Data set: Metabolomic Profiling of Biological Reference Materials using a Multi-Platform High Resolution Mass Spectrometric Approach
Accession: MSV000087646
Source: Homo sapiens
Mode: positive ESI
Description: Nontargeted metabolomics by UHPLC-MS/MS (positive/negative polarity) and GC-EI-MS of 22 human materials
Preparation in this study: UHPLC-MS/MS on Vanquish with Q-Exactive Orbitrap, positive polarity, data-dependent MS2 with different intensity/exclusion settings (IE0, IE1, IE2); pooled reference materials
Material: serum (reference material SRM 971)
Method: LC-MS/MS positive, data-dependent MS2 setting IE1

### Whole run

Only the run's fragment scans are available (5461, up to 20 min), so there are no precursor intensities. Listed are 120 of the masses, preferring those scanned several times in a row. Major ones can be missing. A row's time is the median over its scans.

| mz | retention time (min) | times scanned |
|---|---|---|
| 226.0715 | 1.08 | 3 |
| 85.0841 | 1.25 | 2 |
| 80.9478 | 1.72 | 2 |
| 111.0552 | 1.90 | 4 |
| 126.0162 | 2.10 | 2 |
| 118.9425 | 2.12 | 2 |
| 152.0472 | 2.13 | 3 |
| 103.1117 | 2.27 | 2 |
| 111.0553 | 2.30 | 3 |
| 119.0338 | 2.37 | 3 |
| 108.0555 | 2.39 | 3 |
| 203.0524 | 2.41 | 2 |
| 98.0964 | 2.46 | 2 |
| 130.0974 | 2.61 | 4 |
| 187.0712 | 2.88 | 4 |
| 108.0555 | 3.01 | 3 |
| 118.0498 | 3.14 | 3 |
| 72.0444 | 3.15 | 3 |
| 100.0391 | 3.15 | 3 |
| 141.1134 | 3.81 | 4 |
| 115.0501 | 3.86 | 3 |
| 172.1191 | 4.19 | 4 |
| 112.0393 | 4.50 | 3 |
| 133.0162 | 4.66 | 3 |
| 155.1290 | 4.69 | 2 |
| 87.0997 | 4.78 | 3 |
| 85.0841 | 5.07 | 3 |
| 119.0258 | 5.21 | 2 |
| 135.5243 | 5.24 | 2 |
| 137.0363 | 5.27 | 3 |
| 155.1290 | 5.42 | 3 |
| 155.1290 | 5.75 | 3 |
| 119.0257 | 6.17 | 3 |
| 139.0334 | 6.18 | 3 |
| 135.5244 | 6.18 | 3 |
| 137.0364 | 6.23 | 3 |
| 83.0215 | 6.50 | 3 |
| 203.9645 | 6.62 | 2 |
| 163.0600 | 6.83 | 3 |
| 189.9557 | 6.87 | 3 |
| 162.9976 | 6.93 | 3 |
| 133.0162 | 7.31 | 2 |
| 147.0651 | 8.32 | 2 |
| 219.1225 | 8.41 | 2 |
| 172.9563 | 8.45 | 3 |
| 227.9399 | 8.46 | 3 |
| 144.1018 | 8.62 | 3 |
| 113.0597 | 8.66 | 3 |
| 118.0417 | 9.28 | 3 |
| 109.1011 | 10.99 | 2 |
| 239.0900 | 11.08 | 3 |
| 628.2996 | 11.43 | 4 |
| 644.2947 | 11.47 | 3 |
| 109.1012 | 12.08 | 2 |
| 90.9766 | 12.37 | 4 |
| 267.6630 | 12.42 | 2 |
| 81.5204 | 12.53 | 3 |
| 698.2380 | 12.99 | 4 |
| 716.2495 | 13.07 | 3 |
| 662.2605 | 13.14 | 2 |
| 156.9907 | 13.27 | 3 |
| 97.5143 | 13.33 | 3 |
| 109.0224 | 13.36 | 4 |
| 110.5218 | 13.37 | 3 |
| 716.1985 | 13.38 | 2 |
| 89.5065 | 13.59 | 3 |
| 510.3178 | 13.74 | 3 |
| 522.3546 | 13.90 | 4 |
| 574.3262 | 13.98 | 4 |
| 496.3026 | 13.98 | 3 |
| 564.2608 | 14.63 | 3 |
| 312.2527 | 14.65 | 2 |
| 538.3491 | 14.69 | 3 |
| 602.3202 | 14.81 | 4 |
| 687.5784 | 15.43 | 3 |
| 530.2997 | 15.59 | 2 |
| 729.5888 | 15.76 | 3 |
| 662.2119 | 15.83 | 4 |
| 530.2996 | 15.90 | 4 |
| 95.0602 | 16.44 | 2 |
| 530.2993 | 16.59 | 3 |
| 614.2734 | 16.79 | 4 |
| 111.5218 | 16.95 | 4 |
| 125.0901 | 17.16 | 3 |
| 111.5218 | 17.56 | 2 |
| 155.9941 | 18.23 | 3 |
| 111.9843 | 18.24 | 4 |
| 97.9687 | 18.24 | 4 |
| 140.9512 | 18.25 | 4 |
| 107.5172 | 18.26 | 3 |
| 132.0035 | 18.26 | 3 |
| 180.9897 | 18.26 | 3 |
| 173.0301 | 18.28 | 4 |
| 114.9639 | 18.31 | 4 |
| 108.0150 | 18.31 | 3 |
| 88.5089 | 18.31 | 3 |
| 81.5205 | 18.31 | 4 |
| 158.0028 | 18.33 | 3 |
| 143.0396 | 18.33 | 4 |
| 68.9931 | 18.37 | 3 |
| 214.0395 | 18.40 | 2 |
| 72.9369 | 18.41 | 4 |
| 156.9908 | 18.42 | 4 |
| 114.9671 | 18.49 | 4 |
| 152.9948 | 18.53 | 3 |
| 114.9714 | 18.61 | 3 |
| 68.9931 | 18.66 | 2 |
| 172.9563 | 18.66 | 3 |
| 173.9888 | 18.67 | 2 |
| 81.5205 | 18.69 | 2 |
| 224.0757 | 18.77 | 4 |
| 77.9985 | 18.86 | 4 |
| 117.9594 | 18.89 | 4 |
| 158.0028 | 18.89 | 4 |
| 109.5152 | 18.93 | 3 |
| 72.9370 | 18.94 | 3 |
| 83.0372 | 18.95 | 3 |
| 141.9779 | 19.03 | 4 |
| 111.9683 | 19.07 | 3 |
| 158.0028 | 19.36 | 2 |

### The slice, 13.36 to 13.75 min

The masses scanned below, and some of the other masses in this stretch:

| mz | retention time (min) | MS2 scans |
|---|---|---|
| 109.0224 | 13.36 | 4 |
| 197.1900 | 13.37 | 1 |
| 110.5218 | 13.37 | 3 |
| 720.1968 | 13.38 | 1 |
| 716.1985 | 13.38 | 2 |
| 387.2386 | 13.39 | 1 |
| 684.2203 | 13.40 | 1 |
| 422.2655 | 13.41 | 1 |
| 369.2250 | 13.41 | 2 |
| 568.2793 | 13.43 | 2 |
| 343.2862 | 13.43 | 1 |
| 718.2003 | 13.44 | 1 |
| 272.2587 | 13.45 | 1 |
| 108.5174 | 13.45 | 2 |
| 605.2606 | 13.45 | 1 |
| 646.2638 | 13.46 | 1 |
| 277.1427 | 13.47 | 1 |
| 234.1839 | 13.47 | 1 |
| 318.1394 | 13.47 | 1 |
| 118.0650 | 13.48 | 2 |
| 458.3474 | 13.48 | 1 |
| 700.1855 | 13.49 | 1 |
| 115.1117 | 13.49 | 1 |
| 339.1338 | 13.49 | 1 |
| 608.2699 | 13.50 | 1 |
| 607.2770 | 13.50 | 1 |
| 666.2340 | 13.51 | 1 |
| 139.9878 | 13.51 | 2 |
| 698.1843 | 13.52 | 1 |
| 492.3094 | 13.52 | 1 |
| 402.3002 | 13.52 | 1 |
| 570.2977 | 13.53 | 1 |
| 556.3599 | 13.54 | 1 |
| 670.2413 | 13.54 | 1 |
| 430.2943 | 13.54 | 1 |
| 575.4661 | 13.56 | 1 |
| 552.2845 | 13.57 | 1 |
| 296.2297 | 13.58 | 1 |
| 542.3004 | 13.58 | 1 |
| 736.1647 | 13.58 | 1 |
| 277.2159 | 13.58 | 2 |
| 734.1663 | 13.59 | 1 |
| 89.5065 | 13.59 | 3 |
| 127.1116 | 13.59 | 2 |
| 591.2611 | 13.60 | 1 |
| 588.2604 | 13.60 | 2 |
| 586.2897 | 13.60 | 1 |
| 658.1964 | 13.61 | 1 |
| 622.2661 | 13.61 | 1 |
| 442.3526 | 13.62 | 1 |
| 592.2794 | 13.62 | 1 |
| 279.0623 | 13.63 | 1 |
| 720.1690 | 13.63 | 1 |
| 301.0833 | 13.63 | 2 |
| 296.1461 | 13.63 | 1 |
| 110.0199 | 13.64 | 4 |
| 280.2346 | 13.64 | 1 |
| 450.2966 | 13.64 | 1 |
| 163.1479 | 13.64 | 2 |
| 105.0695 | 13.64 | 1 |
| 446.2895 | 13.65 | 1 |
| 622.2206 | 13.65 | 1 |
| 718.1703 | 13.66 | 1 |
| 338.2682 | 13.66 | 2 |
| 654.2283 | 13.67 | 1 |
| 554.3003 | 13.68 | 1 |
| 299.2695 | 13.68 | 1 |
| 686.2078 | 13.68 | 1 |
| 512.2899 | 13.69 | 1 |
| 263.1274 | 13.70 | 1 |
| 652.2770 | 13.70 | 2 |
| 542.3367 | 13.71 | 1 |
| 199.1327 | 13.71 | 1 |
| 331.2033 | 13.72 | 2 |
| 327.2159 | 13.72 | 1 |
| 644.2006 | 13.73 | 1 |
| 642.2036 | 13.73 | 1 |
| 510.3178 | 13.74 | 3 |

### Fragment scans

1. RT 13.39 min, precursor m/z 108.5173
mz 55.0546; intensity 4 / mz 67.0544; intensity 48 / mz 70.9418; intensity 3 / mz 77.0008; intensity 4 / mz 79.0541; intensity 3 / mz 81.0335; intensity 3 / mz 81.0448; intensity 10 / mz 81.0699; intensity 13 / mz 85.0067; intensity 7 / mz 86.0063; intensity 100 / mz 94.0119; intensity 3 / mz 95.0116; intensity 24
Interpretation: Unassigned.

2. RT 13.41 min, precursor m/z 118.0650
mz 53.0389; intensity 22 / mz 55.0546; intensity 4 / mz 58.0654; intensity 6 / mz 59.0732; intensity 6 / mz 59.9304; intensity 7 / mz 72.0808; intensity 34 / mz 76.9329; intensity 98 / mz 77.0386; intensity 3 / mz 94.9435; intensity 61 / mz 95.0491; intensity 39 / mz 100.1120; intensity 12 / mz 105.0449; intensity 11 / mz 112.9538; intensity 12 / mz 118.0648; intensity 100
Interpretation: Composition C8H8N+; not identified further.

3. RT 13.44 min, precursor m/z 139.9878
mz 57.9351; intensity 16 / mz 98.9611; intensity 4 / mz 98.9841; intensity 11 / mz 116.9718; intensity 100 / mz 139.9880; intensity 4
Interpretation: Reads as inorganic or metal-containing ion. Estimated probability 0.80.

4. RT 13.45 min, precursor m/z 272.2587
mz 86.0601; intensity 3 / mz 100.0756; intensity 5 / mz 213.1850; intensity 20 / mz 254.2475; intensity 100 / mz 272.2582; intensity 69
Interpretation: Composition C16H34NO2+; not identified further. Estimated probability 1.00.
Fragment ions:
  100.0756 = C5H10NO+ loss of C11H24O
  213.1850 = C13H25O2+ loss of C3H9N
  254.2475 = C16H32NO+ loss of H2O
  272.2582 = precursor

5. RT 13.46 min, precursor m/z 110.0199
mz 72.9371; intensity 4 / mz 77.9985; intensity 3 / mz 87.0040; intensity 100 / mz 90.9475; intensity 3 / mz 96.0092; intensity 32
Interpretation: Reads as inorganic or metal-containing ion. Estimated probability 0.92.

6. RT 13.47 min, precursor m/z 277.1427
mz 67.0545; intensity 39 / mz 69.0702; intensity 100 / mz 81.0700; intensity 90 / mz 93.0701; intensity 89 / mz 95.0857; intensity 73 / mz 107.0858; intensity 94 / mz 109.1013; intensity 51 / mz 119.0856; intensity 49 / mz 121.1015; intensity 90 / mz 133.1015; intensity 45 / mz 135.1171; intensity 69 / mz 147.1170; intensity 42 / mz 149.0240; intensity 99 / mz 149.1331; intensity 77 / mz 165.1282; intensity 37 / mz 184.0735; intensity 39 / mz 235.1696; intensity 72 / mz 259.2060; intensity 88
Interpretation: Fragments with one fitting formula: 147.1170 C11H15+, 135.1171 C10H15+, 133.1015 C10H13+, 121.1015 C9H13+, 119.0856 C9H11+, 109.1013 C8H13+, 107.0858 C8H11+, 95.0857 C7H11+, 93.0701 C7H9+, 81.0700 C6H9+, 69.0702 C5H9+, 67.0545 C5H7+.

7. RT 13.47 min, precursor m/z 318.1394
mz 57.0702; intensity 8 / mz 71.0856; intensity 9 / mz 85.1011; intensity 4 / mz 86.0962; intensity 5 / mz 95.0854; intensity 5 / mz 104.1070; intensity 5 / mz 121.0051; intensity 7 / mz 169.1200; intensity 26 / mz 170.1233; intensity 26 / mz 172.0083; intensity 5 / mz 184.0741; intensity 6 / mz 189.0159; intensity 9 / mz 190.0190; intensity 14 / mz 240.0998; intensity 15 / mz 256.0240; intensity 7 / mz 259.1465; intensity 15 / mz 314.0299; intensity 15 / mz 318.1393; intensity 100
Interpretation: Fragments with one fitting formula: 104.1070 C5H14NO+, 95.0854 C7H11+, 86.0962 C5H12N+, 85.1011 C6H13+, 71.0856 C5H11+, 57.0702 C4H9+. Possible markers: 104.1070 (choline).

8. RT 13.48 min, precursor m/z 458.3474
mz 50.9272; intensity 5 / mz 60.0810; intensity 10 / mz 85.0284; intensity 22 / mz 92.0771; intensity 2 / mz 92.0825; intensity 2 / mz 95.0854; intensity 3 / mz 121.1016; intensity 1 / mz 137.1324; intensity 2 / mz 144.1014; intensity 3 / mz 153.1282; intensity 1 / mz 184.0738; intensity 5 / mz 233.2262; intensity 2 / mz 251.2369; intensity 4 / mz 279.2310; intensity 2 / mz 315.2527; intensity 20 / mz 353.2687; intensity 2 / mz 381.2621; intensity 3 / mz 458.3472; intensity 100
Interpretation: [M+H]+ of CAR 18:1;O2, C25H47NO6 (rule-based lipid annotation).
Fragment ions:
  60.0810 = C3H10N+
  85.0284 = C4H5O2+
  95.0854 = C7H11+
  121.1016 = C9H13+
  137.1324 = C10H17+
  144.1014 = C7H14NO2+
  153.1282 = C10H17O+
  233.2262 = C17H29+
  251.2369 = C17H31O+
  279.2310 = C18H31O2+ loss of C7H17NO4
  315.2527 = C18H35O4+ loss of C7H13NO2
  353.2687 = C21H37O4+ loss of C4H11NO2
  381.2621 = C22H37O5+
  458.3472 = precursor

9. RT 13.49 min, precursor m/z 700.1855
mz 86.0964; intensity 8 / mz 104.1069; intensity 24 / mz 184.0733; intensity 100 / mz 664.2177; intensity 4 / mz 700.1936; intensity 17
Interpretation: Fragments with one fitting formula: 104.1069 C5H14NO+, 86.0964 C5H12N+. Possible markers: 104.1069 (choline).

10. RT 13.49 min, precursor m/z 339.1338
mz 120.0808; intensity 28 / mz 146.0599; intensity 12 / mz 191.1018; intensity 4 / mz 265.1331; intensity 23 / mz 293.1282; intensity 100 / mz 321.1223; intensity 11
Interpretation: Likely formula C19H18N2O4 ([M+H]+, ion C19H19N2O4+). Estimated probability 0.98. Likely class: Carboxylic acids and derivatives.
Fragment ions:
  120.0808 = C8H10N+
  146.0599 = C9H8NO+ loss of C10H11NO3
  265.1331 = C17H17N2O+ loss of C2H2O3
  293.1282 = C18H17N2O2+ loss of CH2O2
  321.1223 = C19H17N2O3+ loss of H2O
Ranked candidates for C19H18N2O4 [M+H]+:
  O=C(O)C(Cc1ccccc1)N1C(=O)NC(Cc2ccccc2)C1=O: 0.48
  something else: 0.52

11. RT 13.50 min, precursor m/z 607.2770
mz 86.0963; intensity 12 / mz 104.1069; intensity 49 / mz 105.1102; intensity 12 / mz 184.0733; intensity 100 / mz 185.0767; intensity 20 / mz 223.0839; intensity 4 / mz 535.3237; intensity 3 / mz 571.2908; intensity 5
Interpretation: Fragments with one fitting formula: 104.1069 C5H14NO+, 86.0963 C5H12N+. Possible markers: 104.1069 (choline).

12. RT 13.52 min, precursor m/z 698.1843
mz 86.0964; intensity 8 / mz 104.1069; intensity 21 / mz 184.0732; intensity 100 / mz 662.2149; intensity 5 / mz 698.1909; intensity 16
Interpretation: Fragments with one fitting formula: 104.1069 C5H14NO+, 86.0964 C5H12N+. Possible markers: 104.1069 (choline). Candidate ion formulas, none certain: C32H37KNO14+, score 0.15; C31H37ClNO15+, score 0.10.

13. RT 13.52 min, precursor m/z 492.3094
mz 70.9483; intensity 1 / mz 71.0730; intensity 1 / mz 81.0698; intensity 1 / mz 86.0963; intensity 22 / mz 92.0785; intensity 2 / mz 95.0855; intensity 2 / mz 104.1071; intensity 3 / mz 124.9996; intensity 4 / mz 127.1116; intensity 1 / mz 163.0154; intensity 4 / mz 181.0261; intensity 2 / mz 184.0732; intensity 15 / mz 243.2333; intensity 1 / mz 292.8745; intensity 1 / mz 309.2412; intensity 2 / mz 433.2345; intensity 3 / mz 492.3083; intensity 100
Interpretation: Likely formula C24H46NO7P ([M+H]+, ion C24H47NO7P+). Estimated probability 0.77. Likely class: Glycerophospholipids. This scan alone may not settle the call.
Fragment ions:
  81.0698 = C6H9+
  86.0963 = C5H12N+
  95.0855 = C7H11+
  104.1071 = C5H14NO+
  124.9996 = C2H6O4P+
  127.1116 = C8H15O+
  163.0154 = C5H8O4P+
  181.0261 = C5H10O5P+
  184.0732 = C5H15NO4P+
  309.2412 = C19H33O3+ loss of C5H14NO4P
  433.2345 = C21H38O7P+ loss of C3H9N
  492.3083 = precursor

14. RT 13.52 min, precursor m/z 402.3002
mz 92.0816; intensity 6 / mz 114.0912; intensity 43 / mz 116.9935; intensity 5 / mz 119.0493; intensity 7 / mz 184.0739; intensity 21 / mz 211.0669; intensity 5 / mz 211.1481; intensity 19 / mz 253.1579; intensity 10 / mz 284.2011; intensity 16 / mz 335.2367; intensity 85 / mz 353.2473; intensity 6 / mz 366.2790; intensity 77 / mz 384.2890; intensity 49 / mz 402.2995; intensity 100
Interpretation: Composition C25H40NO3+; not identified further. Estimated probability 0.97. Likely class: Steroids and steroid derivatives.
Fragment ions:
  114.0912 = C6H12NO+
  119.0493 = C8H7O+
  211.1481 = C16H19+ loss of C9H21NO3
  284.2011 = C19H26NO+ loss of C6H14O2
  335.2367 = C24H31O+
  353.2473 = C24H33O2+
  366.2790 = C25H36NO+ loss of 2 H2O
  384.2890 = C25H38NO2+ loss of H2O
  402.2995 = precursor

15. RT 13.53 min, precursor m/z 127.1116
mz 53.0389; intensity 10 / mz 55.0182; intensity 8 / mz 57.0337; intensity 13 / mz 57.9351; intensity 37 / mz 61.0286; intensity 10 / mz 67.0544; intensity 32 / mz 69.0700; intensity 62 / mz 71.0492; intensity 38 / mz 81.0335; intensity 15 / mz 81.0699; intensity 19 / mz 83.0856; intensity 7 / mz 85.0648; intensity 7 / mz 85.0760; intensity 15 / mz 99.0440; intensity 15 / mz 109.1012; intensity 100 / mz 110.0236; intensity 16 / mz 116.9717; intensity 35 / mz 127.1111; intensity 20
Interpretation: Likely formula C8H14O ([M+H]+, ion C8H15O+). Estimated probability 0.85.
Fragment ions:
  53.0389 = C4H5+ loss of C4H10O
  55.0182 = C3H3O+ loss of C5H12
  57.0337 = C3H5O+ loss of C5H10
  67.0544 = C5H7+ loss of C3H8O
  69.0700 = C5H9+ loss of C3H6O
  71.0492 = C4H7O+ loss of C4H8
  81.0699 = C6H9+ loss of C2H6O
  83.0856 = C6H11+ loss of C2H4O
  85.0648 = C5H9O+ loss of C3H6
  109.1012 = C8H13+ loss of H2O
  127.1111 = precursor

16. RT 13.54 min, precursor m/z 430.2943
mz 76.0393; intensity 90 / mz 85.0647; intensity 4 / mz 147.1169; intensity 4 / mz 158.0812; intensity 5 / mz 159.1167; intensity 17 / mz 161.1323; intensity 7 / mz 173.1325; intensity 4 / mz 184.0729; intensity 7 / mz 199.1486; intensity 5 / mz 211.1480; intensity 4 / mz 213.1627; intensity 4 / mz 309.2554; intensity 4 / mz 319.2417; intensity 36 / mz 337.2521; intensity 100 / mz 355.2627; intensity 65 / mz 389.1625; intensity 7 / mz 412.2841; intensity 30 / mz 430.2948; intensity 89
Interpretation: Composition C26H40NO4+; not identified further. Estimated probability 1.00. Likely class: Steroids and steroid derivatives.
Fragment ions:
  76.0393 = C2H6NO2+
  85.0647 = C5H9O+
  147.1169 = C11H15+
  158.0812 = C7H12NO3+
  159.1167 = C12H15+
  161.1323 = C12H17+
  199.1486 = C15H19+
  319.2417 = C24H31+
  337.2521 = C24H33O+ loss of C2H7NO3
  355.2627 = C24H35O2+ loss of C2H5NO2
  412.2841 = C26H38NO3+ loss of H2O
  430.2948 = precursor

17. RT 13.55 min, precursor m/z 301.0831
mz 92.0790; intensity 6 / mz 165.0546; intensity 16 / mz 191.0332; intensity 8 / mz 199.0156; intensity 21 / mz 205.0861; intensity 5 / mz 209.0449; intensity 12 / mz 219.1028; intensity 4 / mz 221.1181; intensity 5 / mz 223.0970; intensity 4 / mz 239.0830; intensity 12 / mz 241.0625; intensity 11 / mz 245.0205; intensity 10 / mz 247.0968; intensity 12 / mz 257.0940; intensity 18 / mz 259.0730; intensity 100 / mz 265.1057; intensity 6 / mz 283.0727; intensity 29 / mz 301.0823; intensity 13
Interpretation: Reads as metal adduct ion. Estimated probability 0.63.

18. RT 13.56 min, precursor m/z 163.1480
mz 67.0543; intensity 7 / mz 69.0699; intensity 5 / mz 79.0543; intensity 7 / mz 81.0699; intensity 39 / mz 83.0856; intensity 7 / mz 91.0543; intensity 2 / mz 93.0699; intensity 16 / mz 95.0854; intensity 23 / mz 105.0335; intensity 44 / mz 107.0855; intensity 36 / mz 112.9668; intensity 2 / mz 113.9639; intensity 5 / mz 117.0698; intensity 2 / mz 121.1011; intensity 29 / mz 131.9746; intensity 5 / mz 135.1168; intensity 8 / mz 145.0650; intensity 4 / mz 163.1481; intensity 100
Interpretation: Composition C12H19+; not identified further. Estimated probability 0.99.
Fragment ions:
  67.0543 = C5H7+ loss of C7H12
  69.0699 = C5H9+ loss of C7H10
  79.0543 = C6H7+ loss of C6H12
  81.0699 = C6H9+ loss of C6H10
  83.0856 = C6H11+ loss of C6H8
  91.0543 = C7H7+ loss of C5H12
  93.0699 = C7H9+ loss of C5H10
  95.0854 = C7H11+ loss of C5H8
  107.0855 = C8H11+ loss of C4H8
  121.1011 = C9H13+ loss of C3H6
  135.1168 = C10H15+ loss of C2H4
  163.1481 = precursor

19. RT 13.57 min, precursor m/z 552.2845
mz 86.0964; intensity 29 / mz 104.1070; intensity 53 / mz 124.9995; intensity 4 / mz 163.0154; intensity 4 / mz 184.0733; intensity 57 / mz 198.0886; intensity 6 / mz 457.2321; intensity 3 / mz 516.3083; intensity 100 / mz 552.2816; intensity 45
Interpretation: Neutral losses: HCl to 516.3083. Fragments with one fitting formula: 104.1070 C5H14NO+, 86.0964 C5H12N+. Possible markers: 104.1070 (choline).

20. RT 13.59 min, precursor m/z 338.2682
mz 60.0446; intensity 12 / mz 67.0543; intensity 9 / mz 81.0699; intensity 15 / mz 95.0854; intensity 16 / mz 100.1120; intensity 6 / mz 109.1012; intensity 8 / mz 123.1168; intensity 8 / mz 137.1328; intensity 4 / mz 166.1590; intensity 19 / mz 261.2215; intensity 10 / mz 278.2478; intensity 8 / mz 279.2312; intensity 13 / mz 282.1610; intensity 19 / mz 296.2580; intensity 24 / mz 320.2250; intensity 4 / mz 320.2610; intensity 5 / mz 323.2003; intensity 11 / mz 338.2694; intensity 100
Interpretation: Composition C20H36NO3+; not identified further. Estimated probability 1.00.
Fragment ions:
  60.0446 = C2H6NO+
  67.0543 = C5H7+
  81.0699 = C6H9+
  95.0854 = C7H11+
  100.1120 = C6H14N+
  109.1012 = C8H13+
  123.1168 = C9H15+
  137.1328 = C10H17+
  166.1590 = C11H20N+ loss of C9H16O3
  261.2215 = C18H29O+ loss of C2H7NO2
  278.2478 = C18H32NO+ loss of C2H4O2
  279.2312 = C18H31O2+ loss of C2H5NO
  296.2580 = C18H34NO2+ loss of C2H2O
  338.2694 = precursor

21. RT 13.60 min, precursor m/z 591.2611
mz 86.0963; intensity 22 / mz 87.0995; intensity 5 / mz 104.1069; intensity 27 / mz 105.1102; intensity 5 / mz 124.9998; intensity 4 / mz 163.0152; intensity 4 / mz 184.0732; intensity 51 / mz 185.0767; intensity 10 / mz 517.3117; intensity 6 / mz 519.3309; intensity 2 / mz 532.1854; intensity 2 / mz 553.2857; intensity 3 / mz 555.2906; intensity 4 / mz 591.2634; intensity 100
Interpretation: Fragments with one fitting formula: 104.1069 C5H14NO+, 86.0963 C5H12N+. Possible markers: 104.1069 (choline).

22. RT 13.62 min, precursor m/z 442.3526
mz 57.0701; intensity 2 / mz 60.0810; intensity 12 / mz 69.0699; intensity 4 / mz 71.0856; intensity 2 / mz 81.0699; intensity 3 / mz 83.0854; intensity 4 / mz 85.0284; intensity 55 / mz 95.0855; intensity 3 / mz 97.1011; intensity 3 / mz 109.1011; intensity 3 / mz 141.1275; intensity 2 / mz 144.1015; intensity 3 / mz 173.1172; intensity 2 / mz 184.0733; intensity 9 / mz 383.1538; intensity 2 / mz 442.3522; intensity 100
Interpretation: CAR 18:1;O, C25H47NO5, [M+H]+; acylcarnitine by its class-specific fragments.
Fragment ions:
  60.0810 = C3H10N+
  69.0699 = C5H9+
  81.0699 = C6H9+
  83.0854 = C6H11+
  85.0284 = C4H5O2+
  95.0855 = C7H11+
  97.1011 = C7H13+
  109.1011 = C8H13+
  144.1015 = C7H14NO2+
  442.3522 = precursor

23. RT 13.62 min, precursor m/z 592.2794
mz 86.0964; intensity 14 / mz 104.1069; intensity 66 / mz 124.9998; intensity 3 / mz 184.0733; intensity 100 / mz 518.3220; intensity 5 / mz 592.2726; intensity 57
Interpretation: Fragments with one fitting formula: 104.1069 C5H14NO+, 86.0964 C5H12N+. Possible markers: 104.1069 (choline).

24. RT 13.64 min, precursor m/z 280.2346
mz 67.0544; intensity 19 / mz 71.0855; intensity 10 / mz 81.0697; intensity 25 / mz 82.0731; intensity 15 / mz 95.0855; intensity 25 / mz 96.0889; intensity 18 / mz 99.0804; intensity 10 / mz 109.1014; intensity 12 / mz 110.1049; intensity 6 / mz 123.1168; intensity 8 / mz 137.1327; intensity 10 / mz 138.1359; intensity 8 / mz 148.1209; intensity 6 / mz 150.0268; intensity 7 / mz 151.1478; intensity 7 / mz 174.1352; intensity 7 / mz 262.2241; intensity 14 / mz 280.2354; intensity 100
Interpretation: Composition C18H31O2+; not identified further. Estimated probability 0.98. Likely class: Fatty Acyls. What was isolated is the M+1 isotope of that ion.

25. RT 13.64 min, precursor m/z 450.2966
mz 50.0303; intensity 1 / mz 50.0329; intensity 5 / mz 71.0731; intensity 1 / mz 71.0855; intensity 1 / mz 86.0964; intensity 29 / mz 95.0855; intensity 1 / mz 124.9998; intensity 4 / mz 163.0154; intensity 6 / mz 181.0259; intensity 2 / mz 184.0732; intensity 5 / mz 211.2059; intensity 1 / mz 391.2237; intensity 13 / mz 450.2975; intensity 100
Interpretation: Composition C22H45NO6P+; not identified further. Estimated probability 0.98. Likely class: Glycerophospholipids.
Fragment ions:
  86.0964 = C5H12N+
  124.9998 = C2H6O4P+
  163.0154 = C5H8O4P+
  181.0259 = C5H10O5P+
  184.0732 = C5H15NO4P+
  211.2059 = C14H27O+
  391.2237 = C19H36O6P+ loss of C3H9N
  450.2975 = precursor

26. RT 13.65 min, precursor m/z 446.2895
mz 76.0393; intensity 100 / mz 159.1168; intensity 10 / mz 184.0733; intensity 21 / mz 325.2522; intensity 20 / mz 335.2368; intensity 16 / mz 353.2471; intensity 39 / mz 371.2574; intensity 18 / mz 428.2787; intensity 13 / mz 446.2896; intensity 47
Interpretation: Composition C26H40NO5+; not identified further. Estimated probability 0.94.
Fragment ions:
  76.0393 = C2H6NO2+
  159.1168 = C12H15+
  325.2522 = C23H33O+ loss of C3H7NO4
  335.2368 = C24H31O+
  353.2471 = C24H33O2+ loss of C2H7NO3
  371.2574 = C24H35O3+ loss of C2H5NO2
  428.2787 = C26H38NO4+ loss of H2O
  446.2896 = precursor

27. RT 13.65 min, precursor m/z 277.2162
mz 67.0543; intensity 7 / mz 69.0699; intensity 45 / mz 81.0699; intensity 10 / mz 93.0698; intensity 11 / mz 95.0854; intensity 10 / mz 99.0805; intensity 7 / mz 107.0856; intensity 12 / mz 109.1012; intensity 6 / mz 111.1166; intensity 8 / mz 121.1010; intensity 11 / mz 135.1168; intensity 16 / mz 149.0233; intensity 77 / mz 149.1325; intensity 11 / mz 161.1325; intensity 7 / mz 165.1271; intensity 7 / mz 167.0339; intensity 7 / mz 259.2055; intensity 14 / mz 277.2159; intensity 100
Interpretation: Composition C18H29O2+; not identified further. Estimated probability 1.00.
Fragment ions:
  67.0543 = C5H7+
  69.0699 = C5H9+
  81.0699 = C6H9+ loss of C12H20O2
  93.0698 = C7H9+ loss of C11H20O2
  95.0854 = C7H11+ loss of C11H18O2
  99.0805 = C6H11O+ loss of C12H18O
  107.0856 = C8H11+ loss of C10H18O2
  109.1012 = C8H13+ loss of C10H16O2
  111.1166 = C8H15+ loss of C10H14O2
  121.1010 = C9H13+ loss of C9H16O2
  135.1168 = C10H15+ loss of C8H14O2
  149.1325 = C11H17+ loss of C7H12O2
  161.1325 = C12H17+ loss of C6H12O2
  165.1271 = C11H17O+ loss of C7H12O
  259.2055 = C18H27O+ loss of H2O
  277.2159 = precursor

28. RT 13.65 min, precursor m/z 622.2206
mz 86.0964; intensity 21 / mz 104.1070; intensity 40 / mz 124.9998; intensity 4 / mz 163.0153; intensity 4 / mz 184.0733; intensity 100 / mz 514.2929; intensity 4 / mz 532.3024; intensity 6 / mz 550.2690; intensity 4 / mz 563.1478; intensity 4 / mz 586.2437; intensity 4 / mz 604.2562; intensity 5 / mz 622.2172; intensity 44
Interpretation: Fragments with one fitting formula: 104.1070 C5H14NO+, 86.0964 C5H12N+. Possible markers: 104.1070 (choline).

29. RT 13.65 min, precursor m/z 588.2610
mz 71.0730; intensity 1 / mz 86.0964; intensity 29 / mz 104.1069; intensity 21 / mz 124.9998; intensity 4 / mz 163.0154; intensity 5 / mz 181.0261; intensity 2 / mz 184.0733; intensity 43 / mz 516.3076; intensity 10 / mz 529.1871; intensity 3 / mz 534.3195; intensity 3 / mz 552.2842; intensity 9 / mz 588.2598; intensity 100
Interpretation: Neutral losses: HCl to 552.2842. Fragments with one fitting formula: 104.1069 C5H14NO+, 86.0964 C5H12N+. Possible markers: 104.1069 (choline).

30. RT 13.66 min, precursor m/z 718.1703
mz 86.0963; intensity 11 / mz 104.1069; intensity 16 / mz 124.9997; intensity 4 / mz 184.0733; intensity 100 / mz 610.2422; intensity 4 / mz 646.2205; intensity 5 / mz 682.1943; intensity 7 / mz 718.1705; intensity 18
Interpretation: Fragments with one fitting formula: 104.1069 C5H14NO+, 86.0963 C5H12N+. Possible markers: 104.1069 (choline).

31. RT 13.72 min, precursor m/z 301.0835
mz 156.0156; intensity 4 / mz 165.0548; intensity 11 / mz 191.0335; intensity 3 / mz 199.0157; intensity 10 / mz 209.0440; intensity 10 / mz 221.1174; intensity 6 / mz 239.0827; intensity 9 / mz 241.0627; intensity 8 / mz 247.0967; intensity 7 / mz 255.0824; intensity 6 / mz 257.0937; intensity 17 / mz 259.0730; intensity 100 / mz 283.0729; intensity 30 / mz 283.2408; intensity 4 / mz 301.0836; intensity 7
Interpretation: Composition C15H18KO4+; not identified further. This ion alone may not settle the call. Estimated probability 0.93.
Fragment ions:
  165.0548 = C9H9O3+ loss of C6H9KO
  199.0157 = C10H8KO2+ loss of C5H10O2
  221.1174 = C13H17O3+ loss of C2HKO
  239.0827 = C14H16KO+ loss of CH2O3
  241.0627 = C13H14KO2+ loss of C2H4O2
  247.0967 = C14H15O4+ loss of CH3K
  257.0937 = C14H18KO2+ loss of CO2
  259.0730 = C13H16KO3+ loss of C2H2O
  283.0729 = C15H16KO3+ loss of H2O
  301.0836 = precursor

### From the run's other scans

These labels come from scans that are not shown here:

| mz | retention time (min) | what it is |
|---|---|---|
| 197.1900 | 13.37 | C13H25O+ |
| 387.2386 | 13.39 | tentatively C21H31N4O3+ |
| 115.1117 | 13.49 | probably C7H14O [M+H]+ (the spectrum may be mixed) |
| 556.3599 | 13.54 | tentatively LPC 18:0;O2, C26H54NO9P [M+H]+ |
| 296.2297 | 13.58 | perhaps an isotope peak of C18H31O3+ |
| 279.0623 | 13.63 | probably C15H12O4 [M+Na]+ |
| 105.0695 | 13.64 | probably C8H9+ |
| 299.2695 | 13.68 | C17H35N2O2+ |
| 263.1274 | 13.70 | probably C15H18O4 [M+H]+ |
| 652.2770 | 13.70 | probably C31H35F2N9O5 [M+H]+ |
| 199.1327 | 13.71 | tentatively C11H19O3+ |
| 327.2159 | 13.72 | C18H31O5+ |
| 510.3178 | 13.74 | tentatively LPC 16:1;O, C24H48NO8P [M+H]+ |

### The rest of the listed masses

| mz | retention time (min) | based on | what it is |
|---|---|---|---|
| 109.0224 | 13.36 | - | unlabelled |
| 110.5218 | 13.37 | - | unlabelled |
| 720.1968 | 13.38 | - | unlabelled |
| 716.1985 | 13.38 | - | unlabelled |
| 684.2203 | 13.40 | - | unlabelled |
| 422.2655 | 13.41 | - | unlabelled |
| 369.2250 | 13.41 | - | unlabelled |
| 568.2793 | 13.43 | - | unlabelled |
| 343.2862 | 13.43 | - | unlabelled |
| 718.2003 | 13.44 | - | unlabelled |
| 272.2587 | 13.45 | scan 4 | C16H34NO2+ |
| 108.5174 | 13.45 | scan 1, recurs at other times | unlabelled (perhaps background, or a peak's tail) |
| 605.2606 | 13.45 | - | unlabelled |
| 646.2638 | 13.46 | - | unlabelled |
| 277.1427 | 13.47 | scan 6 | unlabelled |
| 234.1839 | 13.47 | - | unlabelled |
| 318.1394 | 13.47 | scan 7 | unlabelled |
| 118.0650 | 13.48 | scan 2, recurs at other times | probably C8H8N+ (perhaps background, or a peak's tail) |
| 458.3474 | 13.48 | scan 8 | CAR 18:1;O2, C25H47NO6 [M+H]+ |
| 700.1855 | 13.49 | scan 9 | unlabelled |
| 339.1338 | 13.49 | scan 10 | probably C19H18N2O4 [M+H]+ |
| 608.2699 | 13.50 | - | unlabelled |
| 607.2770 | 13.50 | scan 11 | unlabelled |
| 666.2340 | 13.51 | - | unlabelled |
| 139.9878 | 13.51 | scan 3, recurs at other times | probably an inorganic or metal-containing ion (perhaps background, or a peak's tail) |
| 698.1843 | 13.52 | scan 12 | unlabelled |
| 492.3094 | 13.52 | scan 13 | probably C24H46NO7P [M+H]+ |
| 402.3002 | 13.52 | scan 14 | C25H40NO3+ |
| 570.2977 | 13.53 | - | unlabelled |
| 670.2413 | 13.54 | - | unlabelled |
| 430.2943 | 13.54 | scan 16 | C26H40NO4+ |
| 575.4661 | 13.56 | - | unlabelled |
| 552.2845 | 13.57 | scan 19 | unlabelled |
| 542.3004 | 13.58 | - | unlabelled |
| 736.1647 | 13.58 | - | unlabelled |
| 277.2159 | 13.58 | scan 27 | C18H29O2+ |
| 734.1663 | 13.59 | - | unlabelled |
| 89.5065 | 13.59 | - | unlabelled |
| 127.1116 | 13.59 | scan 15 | probably C8H14O [M+H]+ |
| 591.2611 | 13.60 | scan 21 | unlabelled |
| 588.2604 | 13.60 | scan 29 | unlabelled |
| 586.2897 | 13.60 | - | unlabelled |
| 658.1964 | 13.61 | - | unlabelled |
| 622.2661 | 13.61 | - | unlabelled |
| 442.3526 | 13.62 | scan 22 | CAR 18:1;O, C25H47NO5 [M+H]+ |
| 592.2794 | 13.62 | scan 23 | unlabelled |
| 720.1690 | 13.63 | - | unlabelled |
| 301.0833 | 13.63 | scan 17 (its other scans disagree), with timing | probably [M+K]+ of the molecule that gives 263.1274 (C15H18O4) |
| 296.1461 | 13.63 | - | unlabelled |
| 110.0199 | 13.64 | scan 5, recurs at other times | probably an inorganic or metal-containing ion (perhaps background, or a peak's tail) |
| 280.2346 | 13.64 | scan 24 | perhaps an isotope peak of C18H31O2+ |
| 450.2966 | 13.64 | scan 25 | C22H45NO6P+ |
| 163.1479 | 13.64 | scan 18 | C12H19+ |
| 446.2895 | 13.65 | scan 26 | C26H40NO5+ |
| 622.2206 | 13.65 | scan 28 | unlabelled |
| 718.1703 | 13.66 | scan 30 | unlabelled |
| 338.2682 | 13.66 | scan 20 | C20H36NO3+ |
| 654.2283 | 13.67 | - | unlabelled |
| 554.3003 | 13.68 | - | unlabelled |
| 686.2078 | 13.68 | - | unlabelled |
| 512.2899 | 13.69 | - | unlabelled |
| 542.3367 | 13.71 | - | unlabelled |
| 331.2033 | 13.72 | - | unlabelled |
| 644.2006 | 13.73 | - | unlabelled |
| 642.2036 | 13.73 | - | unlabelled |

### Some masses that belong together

- At 13.70 min, 2 masses probably come from one molecule, C15H18O4: 263.1274 [M+H]+ and 301.0833 [M+K]+.